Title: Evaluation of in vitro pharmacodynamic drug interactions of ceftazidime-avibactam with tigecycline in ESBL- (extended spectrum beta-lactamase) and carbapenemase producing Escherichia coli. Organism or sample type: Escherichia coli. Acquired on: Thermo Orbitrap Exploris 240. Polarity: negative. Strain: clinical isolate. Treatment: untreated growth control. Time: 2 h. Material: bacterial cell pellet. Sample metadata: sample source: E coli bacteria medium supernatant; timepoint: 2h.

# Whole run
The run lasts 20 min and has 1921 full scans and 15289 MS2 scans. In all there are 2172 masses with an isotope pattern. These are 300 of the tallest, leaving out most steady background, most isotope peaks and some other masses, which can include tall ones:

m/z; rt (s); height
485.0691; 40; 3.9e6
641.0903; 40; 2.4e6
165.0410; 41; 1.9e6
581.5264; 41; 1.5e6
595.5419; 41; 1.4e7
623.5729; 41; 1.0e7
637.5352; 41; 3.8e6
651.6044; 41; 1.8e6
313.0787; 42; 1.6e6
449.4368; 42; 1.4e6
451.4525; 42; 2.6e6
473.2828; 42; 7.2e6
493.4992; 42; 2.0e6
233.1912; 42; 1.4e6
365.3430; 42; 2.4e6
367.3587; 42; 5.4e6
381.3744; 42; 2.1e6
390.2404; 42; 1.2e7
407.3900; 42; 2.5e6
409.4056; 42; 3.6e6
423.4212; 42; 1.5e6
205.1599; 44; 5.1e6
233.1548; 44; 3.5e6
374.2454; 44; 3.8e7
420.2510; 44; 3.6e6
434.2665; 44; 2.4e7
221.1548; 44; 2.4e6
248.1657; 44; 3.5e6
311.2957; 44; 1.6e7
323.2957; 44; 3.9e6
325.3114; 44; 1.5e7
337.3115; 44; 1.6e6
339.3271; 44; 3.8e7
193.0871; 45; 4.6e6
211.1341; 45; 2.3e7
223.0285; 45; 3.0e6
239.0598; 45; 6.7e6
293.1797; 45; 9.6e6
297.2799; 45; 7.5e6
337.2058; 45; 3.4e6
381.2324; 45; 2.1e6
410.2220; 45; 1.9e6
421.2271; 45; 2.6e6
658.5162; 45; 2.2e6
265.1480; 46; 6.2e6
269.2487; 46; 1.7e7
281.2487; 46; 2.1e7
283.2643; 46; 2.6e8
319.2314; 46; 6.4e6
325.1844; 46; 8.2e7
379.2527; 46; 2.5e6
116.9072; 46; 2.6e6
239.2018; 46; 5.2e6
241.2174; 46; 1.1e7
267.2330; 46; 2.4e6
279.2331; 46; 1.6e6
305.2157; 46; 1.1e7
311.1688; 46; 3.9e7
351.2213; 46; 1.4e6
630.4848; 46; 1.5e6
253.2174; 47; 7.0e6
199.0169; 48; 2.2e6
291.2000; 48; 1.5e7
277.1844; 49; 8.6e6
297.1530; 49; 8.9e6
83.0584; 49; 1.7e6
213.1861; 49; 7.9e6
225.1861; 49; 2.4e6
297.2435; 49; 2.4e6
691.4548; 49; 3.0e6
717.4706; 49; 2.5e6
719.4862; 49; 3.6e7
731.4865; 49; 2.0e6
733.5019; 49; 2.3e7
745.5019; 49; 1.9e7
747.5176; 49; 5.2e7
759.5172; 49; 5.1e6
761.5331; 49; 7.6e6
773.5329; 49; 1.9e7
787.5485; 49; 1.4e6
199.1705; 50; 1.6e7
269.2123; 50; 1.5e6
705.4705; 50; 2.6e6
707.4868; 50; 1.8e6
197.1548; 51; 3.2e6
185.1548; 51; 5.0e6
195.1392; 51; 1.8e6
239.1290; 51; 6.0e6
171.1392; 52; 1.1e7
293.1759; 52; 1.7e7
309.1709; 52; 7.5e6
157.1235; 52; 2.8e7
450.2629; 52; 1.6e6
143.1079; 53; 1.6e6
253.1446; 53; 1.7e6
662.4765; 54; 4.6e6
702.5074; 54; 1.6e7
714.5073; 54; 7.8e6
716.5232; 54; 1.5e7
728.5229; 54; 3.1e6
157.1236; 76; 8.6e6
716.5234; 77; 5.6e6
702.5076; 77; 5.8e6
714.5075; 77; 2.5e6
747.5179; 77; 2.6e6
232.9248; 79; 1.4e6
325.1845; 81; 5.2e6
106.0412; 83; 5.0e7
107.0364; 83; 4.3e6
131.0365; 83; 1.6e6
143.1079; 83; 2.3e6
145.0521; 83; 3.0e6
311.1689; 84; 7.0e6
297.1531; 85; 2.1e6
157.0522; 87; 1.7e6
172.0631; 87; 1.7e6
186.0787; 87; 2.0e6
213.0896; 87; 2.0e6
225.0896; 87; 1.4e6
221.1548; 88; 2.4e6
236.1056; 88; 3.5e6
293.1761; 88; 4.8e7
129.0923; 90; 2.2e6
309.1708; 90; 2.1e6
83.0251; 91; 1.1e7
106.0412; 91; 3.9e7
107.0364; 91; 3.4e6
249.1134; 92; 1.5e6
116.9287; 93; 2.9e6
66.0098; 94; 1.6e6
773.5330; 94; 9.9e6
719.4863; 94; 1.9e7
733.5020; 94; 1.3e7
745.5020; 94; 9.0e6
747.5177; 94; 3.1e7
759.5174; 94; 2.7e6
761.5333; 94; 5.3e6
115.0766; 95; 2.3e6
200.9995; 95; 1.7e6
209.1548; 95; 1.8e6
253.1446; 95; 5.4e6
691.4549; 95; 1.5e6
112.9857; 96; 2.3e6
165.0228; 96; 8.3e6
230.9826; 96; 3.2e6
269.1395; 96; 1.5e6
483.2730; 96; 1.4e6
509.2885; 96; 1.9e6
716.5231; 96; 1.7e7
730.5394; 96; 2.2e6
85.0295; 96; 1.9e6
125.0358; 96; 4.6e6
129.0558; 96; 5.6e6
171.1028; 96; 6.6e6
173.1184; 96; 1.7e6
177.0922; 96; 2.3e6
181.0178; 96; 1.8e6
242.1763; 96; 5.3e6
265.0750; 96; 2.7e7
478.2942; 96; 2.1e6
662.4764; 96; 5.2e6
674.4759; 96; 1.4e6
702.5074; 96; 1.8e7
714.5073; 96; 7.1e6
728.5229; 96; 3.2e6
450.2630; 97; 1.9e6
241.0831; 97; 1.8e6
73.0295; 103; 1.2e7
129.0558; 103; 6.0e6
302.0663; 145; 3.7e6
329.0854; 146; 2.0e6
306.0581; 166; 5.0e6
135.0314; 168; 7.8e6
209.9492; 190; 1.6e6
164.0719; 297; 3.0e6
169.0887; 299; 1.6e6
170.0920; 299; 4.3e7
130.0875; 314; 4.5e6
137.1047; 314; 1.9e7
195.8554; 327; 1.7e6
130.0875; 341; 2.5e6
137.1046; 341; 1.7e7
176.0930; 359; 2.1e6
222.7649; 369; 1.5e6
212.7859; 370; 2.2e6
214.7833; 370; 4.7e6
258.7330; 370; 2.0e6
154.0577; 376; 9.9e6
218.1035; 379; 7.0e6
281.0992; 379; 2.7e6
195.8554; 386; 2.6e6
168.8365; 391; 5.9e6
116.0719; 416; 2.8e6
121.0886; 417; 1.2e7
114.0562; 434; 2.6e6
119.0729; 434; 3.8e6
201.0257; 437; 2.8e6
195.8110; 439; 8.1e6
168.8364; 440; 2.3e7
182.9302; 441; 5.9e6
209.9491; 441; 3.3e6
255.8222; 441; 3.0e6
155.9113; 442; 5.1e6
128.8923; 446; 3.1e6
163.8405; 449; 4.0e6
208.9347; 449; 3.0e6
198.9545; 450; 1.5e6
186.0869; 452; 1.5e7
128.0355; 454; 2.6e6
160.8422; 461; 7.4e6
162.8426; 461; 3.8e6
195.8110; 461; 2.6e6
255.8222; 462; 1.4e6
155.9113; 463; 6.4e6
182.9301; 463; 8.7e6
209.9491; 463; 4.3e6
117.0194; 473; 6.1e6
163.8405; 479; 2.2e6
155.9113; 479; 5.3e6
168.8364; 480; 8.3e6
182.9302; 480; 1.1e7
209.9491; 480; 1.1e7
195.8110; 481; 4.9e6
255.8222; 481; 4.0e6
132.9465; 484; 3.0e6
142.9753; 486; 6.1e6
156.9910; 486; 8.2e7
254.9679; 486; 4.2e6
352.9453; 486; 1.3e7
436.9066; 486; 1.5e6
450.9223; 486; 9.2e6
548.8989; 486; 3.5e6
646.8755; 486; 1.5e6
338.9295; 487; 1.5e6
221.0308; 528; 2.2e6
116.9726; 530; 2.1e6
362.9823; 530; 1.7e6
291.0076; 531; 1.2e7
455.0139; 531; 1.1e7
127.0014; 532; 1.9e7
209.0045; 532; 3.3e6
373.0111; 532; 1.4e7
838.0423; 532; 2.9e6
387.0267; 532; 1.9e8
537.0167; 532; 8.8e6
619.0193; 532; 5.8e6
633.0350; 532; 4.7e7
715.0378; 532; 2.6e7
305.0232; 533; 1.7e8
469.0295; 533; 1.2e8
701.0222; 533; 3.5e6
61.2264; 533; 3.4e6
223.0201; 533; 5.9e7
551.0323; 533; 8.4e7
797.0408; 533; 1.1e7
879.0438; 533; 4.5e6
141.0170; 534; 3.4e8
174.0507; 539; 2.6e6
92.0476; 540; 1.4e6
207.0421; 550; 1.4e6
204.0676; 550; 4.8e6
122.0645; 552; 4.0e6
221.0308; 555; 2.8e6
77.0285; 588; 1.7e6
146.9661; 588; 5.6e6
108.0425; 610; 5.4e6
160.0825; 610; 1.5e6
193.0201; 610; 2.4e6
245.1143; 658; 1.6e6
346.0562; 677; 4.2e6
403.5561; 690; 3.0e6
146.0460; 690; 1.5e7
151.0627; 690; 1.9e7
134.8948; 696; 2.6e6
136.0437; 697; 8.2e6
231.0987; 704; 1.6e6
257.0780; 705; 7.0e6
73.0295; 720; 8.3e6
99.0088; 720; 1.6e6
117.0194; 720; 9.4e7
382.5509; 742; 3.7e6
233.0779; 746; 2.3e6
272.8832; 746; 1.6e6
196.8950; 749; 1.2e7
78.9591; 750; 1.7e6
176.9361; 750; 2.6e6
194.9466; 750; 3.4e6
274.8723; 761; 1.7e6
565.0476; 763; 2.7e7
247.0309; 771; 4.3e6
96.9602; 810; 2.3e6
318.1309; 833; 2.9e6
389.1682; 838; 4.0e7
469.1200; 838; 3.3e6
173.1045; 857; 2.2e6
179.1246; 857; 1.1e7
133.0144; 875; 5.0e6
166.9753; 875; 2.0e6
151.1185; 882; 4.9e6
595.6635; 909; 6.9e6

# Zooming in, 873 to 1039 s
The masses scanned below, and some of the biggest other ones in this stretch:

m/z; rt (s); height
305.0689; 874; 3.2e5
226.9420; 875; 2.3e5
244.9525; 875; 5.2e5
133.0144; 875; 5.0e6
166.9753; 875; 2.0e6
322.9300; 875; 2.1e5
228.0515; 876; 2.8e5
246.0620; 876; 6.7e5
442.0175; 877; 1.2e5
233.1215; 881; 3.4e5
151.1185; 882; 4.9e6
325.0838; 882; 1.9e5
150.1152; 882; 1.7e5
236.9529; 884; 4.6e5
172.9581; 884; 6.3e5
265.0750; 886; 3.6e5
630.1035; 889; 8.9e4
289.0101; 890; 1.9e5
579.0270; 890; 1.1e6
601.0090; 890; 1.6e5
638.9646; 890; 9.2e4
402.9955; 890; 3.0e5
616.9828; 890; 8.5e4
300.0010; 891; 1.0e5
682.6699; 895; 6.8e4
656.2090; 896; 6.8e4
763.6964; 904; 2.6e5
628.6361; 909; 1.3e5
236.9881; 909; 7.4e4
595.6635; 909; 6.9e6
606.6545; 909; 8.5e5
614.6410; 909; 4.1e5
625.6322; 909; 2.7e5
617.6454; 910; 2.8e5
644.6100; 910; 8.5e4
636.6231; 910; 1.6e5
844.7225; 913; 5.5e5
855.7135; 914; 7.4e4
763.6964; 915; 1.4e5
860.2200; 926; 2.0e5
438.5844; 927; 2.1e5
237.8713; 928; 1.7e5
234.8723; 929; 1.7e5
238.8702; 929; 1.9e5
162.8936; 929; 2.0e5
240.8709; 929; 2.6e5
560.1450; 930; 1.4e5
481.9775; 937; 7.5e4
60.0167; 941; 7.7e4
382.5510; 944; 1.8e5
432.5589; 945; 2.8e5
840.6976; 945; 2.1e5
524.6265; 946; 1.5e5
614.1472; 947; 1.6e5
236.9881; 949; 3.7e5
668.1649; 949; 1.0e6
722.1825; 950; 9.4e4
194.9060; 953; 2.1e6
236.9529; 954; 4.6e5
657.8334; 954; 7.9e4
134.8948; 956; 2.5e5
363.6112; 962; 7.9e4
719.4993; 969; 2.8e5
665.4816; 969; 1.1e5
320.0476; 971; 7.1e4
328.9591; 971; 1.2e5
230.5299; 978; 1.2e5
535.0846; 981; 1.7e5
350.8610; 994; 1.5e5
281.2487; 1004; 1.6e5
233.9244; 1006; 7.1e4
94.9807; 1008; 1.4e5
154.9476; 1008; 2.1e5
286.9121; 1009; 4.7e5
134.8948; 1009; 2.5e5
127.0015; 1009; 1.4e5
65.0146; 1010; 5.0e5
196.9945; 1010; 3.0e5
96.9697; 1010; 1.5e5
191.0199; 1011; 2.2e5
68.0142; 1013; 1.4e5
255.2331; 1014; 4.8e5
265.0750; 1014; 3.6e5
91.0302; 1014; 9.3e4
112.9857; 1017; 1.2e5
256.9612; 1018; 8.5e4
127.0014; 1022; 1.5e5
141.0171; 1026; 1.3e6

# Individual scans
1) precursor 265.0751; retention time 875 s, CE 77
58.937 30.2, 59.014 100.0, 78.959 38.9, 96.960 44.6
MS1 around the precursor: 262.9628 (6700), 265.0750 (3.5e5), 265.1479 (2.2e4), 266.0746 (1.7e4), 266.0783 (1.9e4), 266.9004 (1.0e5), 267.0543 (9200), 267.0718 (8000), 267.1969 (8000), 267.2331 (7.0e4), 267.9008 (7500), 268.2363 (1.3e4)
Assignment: The ion is C10H17O6S-. A better scan would help confirm this.
Annotated peaks:
- 96.960 = HO4S-
- 59.014 = C2H3O2-

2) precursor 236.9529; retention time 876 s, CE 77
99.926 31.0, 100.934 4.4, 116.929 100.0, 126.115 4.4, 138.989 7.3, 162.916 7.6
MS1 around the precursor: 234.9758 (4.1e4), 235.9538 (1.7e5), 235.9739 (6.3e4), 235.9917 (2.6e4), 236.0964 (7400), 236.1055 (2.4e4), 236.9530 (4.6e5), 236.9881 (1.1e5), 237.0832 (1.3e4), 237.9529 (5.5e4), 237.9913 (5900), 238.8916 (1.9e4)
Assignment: Reads as inorganic or metal-containing ion. A better scan would help confirm this.

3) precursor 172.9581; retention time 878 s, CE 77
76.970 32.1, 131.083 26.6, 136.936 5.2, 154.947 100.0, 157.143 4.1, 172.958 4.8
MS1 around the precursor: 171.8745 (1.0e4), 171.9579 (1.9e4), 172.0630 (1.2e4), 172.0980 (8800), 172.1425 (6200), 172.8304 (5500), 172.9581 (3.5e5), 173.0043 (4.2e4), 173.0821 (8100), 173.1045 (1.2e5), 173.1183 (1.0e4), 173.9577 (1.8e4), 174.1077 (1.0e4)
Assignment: The ion is C2H5O5S2-. A better scan would help confirm this.
Annotated peaks:
- 172.958 = C2H5O5S2- (precursor)
- 154.947 = C2H3O4S2- (H2O lost)
- 76.970 = CHO2S- (CH4O3S lost)

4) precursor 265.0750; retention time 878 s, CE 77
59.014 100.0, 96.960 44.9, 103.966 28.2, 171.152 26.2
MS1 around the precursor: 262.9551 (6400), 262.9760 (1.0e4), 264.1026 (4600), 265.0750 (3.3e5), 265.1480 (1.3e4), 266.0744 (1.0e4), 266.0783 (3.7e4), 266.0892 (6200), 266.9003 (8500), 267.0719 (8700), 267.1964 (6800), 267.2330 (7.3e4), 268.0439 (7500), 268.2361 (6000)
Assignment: Best ion formula, uncertain: C10H17O6S-.
Annotated peaks:
- 96.960 = HO4S-
- 59.014 = C2H3O2-

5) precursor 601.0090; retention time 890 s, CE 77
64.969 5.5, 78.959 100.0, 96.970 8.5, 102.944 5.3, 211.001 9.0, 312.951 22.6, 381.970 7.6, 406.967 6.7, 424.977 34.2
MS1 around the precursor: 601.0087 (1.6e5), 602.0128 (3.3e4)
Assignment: Likely formula C15H22N2O18P2 ([M+Na-2H]-, ion C15H20N2NaO18P2-). This ion alone may not settle the call.
Annotated peaks:
- 96.970 = H2O4P-
- 78.959 = O3P-

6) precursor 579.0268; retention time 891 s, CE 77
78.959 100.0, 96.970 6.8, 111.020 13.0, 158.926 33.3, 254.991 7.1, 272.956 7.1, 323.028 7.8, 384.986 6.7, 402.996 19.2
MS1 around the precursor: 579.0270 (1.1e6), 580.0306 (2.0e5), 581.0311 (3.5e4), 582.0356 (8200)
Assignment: Elutes with scan 5, and the two masses fit one molecule, C15H22N2O18P2, as [M+Na-2H]- there and [M-H]- here. Uridine 5'-diphosphoglucuronic acid, C15H22N2O18P2, [M-H]-, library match (level 2). SMILES O=C(O)C1OC(OP(=O)(O)OP(=O)(O)OCC2OC(n3ccc(O)nc3=O)C(O)C2O)C(O)C(O)C1O Regioisomers cannot be ruled out by MS2. Belongs to Nucleosides, nucleotides, and analogues / Pyrimidine nucleotides.
Annotated peaks:
- 402.996 = C9H13N2O12P2-
- 323.028 = C9H12N2O9P-
- 254.991 = C6H8O9P-
- 111.020 = C4H3N2O2-
- 96.970 = H2O4P-
- 78.959 = O3P-

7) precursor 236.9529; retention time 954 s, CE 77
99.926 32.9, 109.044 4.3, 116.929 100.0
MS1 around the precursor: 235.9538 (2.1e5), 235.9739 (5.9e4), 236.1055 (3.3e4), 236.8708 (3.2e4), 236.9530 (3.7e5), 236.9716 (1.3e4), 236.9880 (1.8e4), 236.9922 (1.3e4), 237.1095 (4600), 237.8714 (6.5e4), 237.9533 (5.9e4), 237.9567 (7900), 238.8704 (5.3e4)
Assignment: Reads as inorganic or metal-containing ion. A better scan would help confirm this.

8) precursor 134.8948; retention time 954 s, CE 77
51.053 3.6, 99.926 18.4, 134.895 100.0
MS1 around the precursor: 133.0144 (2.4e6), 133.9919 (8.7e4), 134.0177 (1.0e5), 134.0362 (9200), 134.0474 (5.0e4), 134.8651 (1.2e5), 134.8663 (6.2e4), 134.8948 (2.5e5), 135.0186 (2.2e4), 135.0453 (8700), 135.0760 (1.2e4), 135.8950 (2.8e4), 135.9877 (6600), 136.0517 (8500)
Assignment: Reads as inorganic or metal-containing ion. A better scan would help confirm this.

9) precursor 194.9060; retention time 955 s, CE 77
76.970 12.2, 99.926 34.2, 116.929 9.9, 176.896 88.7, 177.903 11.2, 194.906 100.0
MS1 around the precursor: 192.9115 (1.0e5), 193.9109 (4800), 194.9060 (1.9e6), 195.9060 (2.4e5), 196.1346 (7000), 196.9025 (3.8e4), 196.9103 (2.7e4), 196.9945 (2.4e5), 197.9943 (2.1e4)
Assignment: Reads as inorganic or metal-containing ion.

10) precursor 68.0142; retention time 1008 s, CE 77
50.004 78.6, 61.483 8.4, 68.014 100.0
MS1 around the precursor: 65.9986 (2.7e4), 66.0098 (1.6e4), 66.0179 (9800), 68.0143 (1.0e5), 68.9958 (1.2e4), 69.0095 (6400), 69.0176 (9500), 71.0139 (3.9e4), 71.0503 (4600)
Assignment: Likely formula C3H3NO ([M-H]-, ion C3H2NO-). A better scan would help confirm this.
Annotated peaks:
- 68.014 = C3H2NO- (precursor)
- 50.004 = C3N- (H2O lost)

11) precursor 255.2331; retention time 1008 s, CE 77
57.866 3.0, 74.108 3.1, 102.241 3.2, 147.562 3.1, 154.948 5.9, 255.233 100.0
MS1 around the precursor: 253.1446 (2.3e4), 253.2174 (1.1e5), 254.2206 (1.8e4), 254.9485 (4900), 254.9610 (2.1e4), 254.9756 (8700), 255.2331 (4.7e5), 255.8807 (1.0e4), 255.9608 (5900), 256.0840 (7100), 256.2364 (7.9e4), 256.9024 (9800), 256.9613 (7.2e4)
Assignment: The ion is C16H31O2-. A better scan would help confirm this.

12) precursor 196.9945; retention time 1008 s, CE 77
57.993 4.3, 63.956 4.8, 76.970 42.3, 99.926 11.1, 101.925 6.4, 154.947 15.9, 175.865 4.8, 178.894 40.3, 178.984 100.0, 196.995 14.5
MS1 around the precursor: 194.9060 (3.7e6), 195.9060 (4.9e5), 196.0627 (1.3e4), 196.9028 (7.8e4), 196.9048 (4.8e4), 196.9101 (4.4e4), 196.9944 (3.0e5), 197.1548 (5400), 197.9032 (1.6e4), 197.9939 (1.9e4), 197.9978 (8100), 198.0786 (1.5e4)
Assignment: Reads as inorganic or metal-containing ion.

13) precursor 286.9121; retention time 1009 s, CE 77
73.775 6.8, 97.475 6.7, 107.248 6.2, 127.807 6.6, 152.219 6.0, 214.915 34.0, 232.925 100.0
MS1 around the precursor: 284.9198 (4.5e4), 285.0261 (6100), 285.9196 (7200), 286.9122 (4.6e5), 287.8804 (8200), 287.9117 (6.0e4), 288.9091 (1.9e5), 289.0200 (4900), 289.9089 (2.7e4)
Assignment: Reads as inorganic or metal-containing ion. A better scan would help confirm this.

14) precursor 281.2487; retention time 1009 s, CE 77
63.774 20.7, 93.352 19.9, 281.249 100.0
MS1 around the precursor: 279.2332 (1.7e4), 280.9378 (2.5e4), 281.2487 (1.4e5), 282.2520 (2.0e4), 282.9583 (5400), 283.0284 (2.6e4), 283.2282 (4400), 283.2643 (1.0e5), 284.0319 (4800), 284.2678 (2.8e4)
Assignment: The ion is C18H33O2-. A better scan would help confirm this.

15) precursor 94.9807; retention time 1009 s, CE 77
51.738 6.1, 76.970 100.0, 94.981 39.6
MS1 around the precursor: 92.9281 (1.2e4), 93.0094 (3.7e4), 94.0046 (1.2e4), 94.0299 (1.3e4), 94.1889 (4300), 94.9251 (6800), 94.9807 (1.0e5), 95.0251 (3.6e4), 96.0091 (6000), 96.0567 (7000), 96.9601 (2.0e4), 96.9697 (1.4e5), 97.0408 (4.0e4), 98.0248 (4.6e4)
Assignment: The ion is CH3O3S-. A better scan would help confirm this.
Structure candidates for CH4O3S [M-H]-, most likely first:
- C=S(=O)(O)O 0.11
- Methanesulfonic acid, CS(=O)(=O)O 0.06
- hydroxymethanesulfinic acid, O=S(O)CO 0.03
- something else 0.80
Annotated peaks:
- 94.981 = CH3O3S- (precursor)
- 76.970 = CHO2S- (H2O lost)

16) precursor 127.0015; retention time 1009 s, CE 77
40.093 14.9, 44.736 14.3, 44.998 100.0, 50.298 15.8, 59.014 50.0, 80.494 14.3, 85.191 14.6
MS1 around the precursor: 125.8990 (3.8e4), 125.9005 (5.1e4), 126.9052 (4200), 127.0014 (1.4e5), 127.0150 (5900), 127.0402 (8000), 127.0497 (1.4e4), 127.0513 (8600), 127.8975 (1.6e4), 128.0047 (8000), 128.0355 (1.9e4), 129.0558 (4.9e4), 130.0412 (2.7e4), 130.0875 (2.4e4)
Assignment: Reads as salt cluster ion (C3H4O4Na-).

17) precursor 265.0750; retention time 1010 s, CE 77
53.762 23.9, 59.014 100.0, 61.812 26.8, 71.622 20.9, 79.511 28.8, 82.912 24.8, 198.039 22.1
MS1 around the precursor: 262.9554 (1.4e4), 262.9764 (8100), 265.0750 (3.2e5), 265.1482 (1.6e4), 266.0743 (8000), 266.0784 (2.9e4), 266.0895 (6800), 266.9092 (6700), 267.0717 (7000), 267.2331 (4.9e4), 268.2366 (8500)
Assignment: The ion is C10H17O6S-. A better scan would help confirm this. Some main peaks are unassigned, so the spectrum may be mixed.

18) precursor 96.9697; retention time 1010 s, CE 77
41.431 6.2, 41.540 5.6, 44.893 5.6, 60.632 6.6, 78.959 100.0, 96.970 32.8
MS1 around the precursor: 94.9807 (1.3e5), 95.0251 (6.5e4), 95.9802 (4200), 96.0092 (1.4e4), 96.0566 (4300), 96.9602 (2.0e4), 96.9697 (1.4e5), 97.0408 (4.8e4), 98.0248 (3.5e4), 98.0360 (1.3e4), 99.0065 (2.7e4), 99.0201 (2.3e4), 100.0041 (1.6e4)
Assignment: Best ion formula, uncertain: CH2ClO3-. A better scan would help confirm this.
Structure candidates for CH3ClO3 [M-H]-, most likely first:
- chloromethanetriol, OC(O)(O)Cl 0.21
- something else 0.79
Annotated peaks:
- 96.970 = CH2ClO3- (precursor)
- 78.959 = CClO2- (H2O lost)

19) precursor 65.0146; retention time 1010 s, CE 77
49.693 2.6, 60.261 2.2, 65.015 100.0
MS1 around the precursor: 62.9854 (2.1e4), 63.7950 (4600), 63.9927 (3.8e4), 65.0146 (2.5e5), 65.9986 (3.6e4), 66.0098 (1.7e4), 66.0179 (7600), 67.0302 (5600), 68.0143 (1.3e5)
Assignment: Best ion formula, uncertain: C3HN2-. A better scan would help confirm this.

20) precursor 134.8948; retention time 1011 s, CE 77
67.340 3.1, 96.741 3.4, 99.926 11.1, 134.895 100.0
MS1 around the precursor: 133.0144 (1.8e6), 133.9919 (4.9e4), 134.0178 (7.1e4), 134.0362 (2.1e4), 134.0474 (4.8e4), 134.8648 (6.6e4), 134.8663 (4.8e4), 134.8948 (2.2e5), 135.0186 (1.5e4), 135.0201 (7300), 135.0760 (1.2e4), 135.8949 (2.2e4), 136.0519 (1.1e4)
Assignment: Reads as inorganic or metal-containing ion. A better scan would help confirm this.

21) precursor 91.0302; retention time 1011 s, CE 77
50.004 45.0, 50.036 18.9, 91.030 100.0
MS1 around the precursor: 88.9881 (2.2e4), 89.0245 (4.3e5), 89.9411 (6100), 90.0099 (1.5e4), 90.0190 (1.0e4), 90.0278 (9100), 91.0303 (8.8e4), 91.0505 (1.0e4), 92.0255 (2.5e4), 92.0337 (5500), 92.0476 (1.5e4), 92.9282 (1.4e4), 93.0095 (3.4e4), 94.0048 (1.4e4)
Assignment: Likely formula C5H4N2 ([M-H]-, ion C5H3N2-).
Structure candidates for C5H4N2 [M-H]-, most likely first:
- Pyrrole-2-carbonitrile, N#Cc1ccc[nH]1 0.13
- 1H-pyrrole-3-carbonitrile, N#Cc1cc[nH]c1 0.04
- something else 0.83
Annotated peaks:
- 91.030 = C5H3N2- (precursor)
- 50.004 = C3N- (C2H3N lost)

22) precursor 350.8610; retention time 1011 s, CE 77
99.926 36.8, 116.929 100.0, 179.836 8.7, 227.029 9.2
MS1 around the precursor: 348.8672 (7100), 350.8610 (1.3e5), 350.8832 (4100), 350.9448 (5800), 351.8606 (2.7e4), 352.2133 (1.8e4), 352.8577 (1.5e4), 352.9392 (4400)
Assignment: Reads as inorganic or metal-containing ion.

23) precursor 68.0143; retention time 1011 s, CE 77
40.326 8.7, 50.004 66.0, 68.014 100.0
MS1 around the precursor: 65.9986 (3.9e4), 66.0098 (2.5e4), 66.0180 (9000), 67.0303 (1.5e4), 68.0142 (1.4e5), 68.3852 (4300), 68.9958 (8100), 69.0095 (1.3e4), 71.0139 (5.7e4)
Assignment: Likely formula C3H3NO ([M-H]-, ion C3H2NO-). A better scan would help confirm this.
Annotated peaks:
- 68.014 = C3H2NO- (precursor)
- 50.004 = C3N- (H2O lost)

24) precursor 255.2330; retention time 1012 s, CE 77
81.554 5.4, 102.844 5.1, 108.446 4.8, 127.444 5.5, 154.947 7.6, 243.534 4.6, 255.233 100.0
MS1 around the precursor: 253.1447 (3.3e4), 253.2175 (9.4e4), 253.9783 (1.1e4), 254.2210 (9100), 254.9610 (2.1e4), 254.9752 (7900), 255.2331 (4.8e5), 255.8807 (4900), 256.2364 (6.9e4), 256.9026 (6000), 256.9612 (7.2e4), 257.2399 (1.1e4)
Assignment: The ion is C16H31O2-. A better scan would help confirm this.

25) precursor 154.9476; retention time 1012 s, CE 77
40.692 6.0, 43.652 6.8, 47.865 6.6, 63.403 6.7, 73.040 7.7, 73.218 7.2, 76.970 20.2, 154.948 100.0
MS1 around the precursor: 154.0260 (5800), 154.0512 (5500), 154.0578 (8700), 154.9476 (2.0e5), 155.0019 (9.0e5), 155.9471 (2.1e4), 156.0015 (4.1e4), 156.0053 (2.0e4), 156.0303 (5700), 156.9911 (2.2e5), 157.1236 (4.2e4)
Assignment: The ion is C2H3O4S2-. A better scan would help confirm this. The spectrum may be mixed.

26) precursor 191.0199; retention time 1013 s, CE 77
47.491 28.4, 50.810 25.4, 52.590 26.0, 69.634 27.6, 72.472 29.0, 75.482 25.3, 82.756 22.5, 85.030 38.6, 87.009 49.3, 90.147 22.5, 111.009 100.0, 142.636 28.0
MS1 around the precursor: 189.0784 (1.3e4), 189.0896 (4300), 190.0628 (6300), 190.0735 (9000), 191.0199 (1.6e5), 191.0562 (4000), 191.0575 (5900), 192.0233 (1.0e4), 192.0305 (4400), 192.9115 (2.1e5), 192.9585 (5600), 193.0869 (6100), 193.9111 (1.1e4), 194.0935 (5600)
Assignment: [M-H]- of C6H8O7; best candidate, uncertain: Citric acid, O=C(O)CC(O)(CC(=O)O)C(=O)O. Some main peaks are unassigned, so the spectrum may be mixed.

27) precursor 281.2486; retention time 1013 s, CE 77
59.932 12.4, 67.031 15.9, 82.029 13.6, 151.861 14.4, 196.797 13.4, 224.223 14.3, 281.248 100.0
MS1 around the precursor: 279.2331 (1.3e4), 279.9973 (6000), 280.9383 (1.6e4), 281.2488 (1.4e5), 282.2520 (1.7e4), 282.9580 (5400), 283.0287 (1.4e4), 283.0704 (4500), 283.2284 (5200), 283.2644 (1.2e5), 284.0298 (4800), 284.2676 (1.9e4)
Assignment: Best ion formula, uncertain: C18H33O2-.

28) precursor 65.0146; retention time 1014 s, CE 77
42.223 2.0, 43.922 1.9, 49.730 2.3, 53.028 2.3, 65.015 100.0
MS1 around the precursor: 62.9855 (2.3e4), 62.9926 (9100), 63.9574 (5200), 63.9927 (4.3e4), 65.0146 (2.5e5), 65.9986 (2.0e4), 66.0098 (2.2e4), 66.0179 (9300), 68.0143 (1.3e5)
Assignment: The ion is C3HN2-. A better scan would help confirm this.

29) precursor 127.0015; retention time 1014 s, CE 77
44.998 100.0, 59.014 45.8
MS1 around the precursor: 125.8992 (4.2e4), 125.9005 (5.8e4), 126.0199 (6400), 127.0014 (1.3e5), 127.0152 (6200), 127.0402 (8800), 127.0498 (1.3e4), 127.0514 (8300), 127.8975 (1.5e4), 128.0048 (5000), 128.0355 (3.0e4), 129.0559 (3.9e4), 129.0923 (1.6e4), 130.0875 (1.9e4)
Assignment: Reads as salt cluster ion (C3H4O4Na-).

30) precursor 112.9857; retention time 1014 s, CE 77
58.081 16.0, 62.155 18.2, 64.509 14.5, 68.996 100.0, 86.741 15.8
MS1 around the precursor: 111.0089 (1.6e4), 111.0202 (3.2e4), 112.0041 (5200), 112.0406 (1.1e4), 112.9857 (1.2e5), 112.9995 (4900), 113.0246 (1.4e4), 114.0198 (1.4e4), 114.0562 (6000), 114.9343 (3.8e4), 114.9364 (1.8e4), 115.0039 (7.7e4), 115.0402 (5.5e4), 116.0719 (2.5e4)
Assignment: Likely formula C2HF3O2 ([M-H]-, ion C2F3O2-). Likely class: Carboxylic acids and derivatives.
Structure candidates for C2HF3O2 [M-H]-, most likely first:
- Trifluoroacetic acid, O=C(O)C(F)(F)F 0.30
- 2,2-difluoro-2-hydroxyacetyl fluoride, O=C(F)C(O)(F)F 0.05
- something else 0.65
Annotated peaks:
- 68.996 = CF3- (CO2 lost)

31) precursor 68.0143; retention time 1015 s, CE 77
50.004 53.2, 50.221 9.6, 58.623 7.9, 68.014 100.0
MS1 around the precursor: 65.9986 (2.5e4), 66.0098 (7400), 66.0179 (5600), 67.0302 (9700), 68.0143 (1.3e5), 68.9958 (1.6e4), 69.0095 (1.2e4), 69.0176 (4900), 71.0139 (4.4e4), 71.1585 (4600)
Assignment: Likely formula C3H3NO ([M-H]-, ion C3H2NO-). A better scan would help confirm this.
Annotated peaks:
- 68.014 = C3H2NO- (precursor)
- 50.004 = C3N- (H2O lost)

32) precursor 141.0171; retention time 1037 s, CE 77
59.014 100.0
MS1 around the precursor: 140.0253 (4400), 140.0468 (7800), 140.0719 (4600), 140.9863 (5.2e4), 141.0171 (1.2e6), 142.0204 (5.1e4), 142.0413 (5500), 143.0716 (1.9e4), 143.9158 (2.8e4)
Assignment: Best ion formula, uncertain: C4H6NaO4-. This ion alone may not settle the call.
Annotated peaks:
- 59.014 = C2H3O2- (C2H3NaO2 lost)

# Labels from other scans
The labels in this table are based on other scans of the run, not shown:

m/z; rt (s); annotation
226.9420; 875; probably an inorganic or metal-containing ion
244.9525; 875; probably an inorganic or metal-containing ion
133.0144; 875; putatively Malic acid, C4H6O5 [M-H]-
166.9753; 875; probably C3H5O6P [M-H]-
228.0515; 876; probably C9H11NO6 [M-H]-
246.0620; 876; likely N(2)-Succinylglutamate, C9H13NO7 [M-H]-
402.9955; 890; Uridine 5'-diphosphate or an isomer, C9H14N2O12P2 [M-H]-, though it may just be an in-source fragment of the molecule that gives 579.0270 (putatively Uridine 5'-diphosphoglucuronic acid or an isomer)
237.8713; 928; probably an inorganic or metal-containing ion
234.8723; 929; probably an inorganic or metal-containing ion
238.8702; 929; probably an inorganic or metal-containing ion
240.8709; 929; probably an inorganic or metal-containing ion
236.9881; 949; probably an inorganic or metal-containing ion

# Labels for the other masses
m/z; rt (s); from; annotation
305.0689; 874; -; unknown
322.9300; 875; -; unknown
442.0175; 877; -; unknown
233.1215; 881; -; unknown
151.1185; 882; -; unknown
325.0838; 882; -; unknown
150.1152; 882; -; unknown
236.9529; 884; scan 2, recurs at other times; probably an inorganic or metal-containing ion (perhaps background, or a peak's tail)
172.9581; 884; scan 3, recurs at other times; probably C2H5O5S2- (perhaps background, or a peak's tail)
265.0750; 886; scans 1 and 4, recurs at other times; probably C10H17O6S- (perhaps background, or a peak's tail)
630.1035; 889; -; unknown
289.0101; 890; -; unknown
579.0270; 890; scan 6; putatively Uridine 5'-diphosphoglucuronic acid or an isomer, C15H22N2O18P2 [M-H]-
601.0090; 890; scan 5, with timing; probably [M+Na-2H]- of the molecule that gives 579.0270 (putatively Uridine 5'-diphosphoglucuronic acid or an isomer)
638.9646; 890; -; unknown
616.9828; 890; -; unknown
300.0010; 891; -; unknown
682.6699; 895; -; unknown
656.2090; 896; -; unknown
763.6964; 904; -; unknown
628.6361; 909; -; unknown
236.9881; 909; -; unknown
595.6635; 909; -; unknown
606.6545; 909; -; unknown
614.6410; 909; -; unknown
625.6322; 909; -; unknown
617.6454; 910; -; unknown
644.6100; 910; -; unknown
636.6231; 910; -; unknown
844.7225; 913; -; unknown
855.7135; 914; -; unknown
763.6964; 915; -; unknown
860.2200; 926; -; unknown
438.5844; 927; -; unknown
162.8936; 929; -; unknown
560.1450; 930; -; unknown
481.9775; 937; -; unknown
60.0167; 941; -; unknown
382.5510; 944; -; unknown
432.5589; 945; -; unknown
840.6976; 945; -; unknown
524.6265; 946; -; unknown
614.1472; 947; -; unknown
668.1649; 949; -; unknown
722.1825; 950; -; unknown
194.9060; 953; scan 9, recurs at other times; probably an inorganic or metal-containing ion (perhaps background, or a peak's tail)
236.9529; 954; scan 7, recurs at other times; probably an inorganic or metal-containing ion (perhaps background, or a peak's tail)
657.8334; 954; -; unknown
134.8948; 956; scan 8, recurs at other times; probably an inorganic or metal-containing ion (perhaps background, or a peak's tail)
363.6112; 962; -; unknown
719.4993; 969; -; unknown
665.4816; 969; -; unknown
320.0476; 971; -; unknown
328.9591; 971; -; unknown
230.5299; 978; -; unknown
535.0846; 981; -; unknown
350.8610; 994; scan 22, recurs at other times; probably an inorganic or metal-containing ion (perhaps background, or a peak's tail)
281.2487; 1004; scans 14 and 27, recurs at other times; probably C18H33O2- (perhaps background, or a peak's tail)
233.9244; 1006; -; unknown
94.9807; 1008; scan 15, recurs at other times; probably CH3O3S- (perhaps background, or a peak's tail)
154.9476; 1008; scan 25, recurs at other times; probably C2H3O4S2- (the spectrum may be mixed) (perhaps background, or a peak's tail)
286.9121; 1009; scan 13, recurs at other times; probably an inorganic or metal-containing ion (perhaps background, or a peak's tail)
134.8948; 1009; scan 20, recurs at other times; probably an inorganic or metal-containing ion (perhaps background, or a peak's tail)
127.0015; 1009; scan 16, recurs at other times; probably a salt cluster ion (perhaps background, or a peak's tail)
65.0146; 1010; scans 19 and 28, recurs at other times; tentatively C3HN2- (perhaps background, or a peak's tail)
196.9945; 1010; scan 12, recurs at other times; probably an inorganic or metal-containing ion (perhaps background, or a peak's tail)
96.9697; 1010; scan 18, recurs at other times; tentatively CH2ClO3- (perhaps background, or a peak's tail)
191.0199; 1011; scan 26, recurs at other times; tentatively Citric acid, C6H8O7 [M-H]- (the spectrum may be mixed) (perhaps background, or a peak's tail)
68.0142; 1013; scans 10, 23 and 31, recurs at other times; probably C3H3NO [M-H]- (perhaps background, or a peak's tail)
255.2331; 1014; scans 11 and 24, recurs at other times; probably C16H31O2- (perhaps background, or a peak's tail)
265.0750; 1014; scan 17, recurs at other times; probably C10H17O6S- (the spectrum may be mixed) (perhaps background, or a peak's tail)
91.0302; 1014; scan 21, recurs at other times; probably C5H4N2 [M-H]- (perhaps background, or a peak's tail)
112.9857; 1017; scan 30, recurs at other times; probably C2HF3O2 [M-H]- (perhaps background, or a peak's tail)
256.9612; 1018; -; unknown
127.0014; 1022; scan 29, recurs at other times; probably a salt cluster ion (perhaps background, or a peak's tail)
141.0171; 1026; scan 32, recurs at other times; tentatively C4H6NaO4- (perhaps background, or a peak's tail)

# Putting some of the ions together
- At 890 s, 2 masses probably come from one molecule, putatively Uridine 5'-diphosphoglucuronic acid or an isomer (C15H22N2O18P2): 579.0270 [M-H]- and 601.0090 [M+Na-2H]-.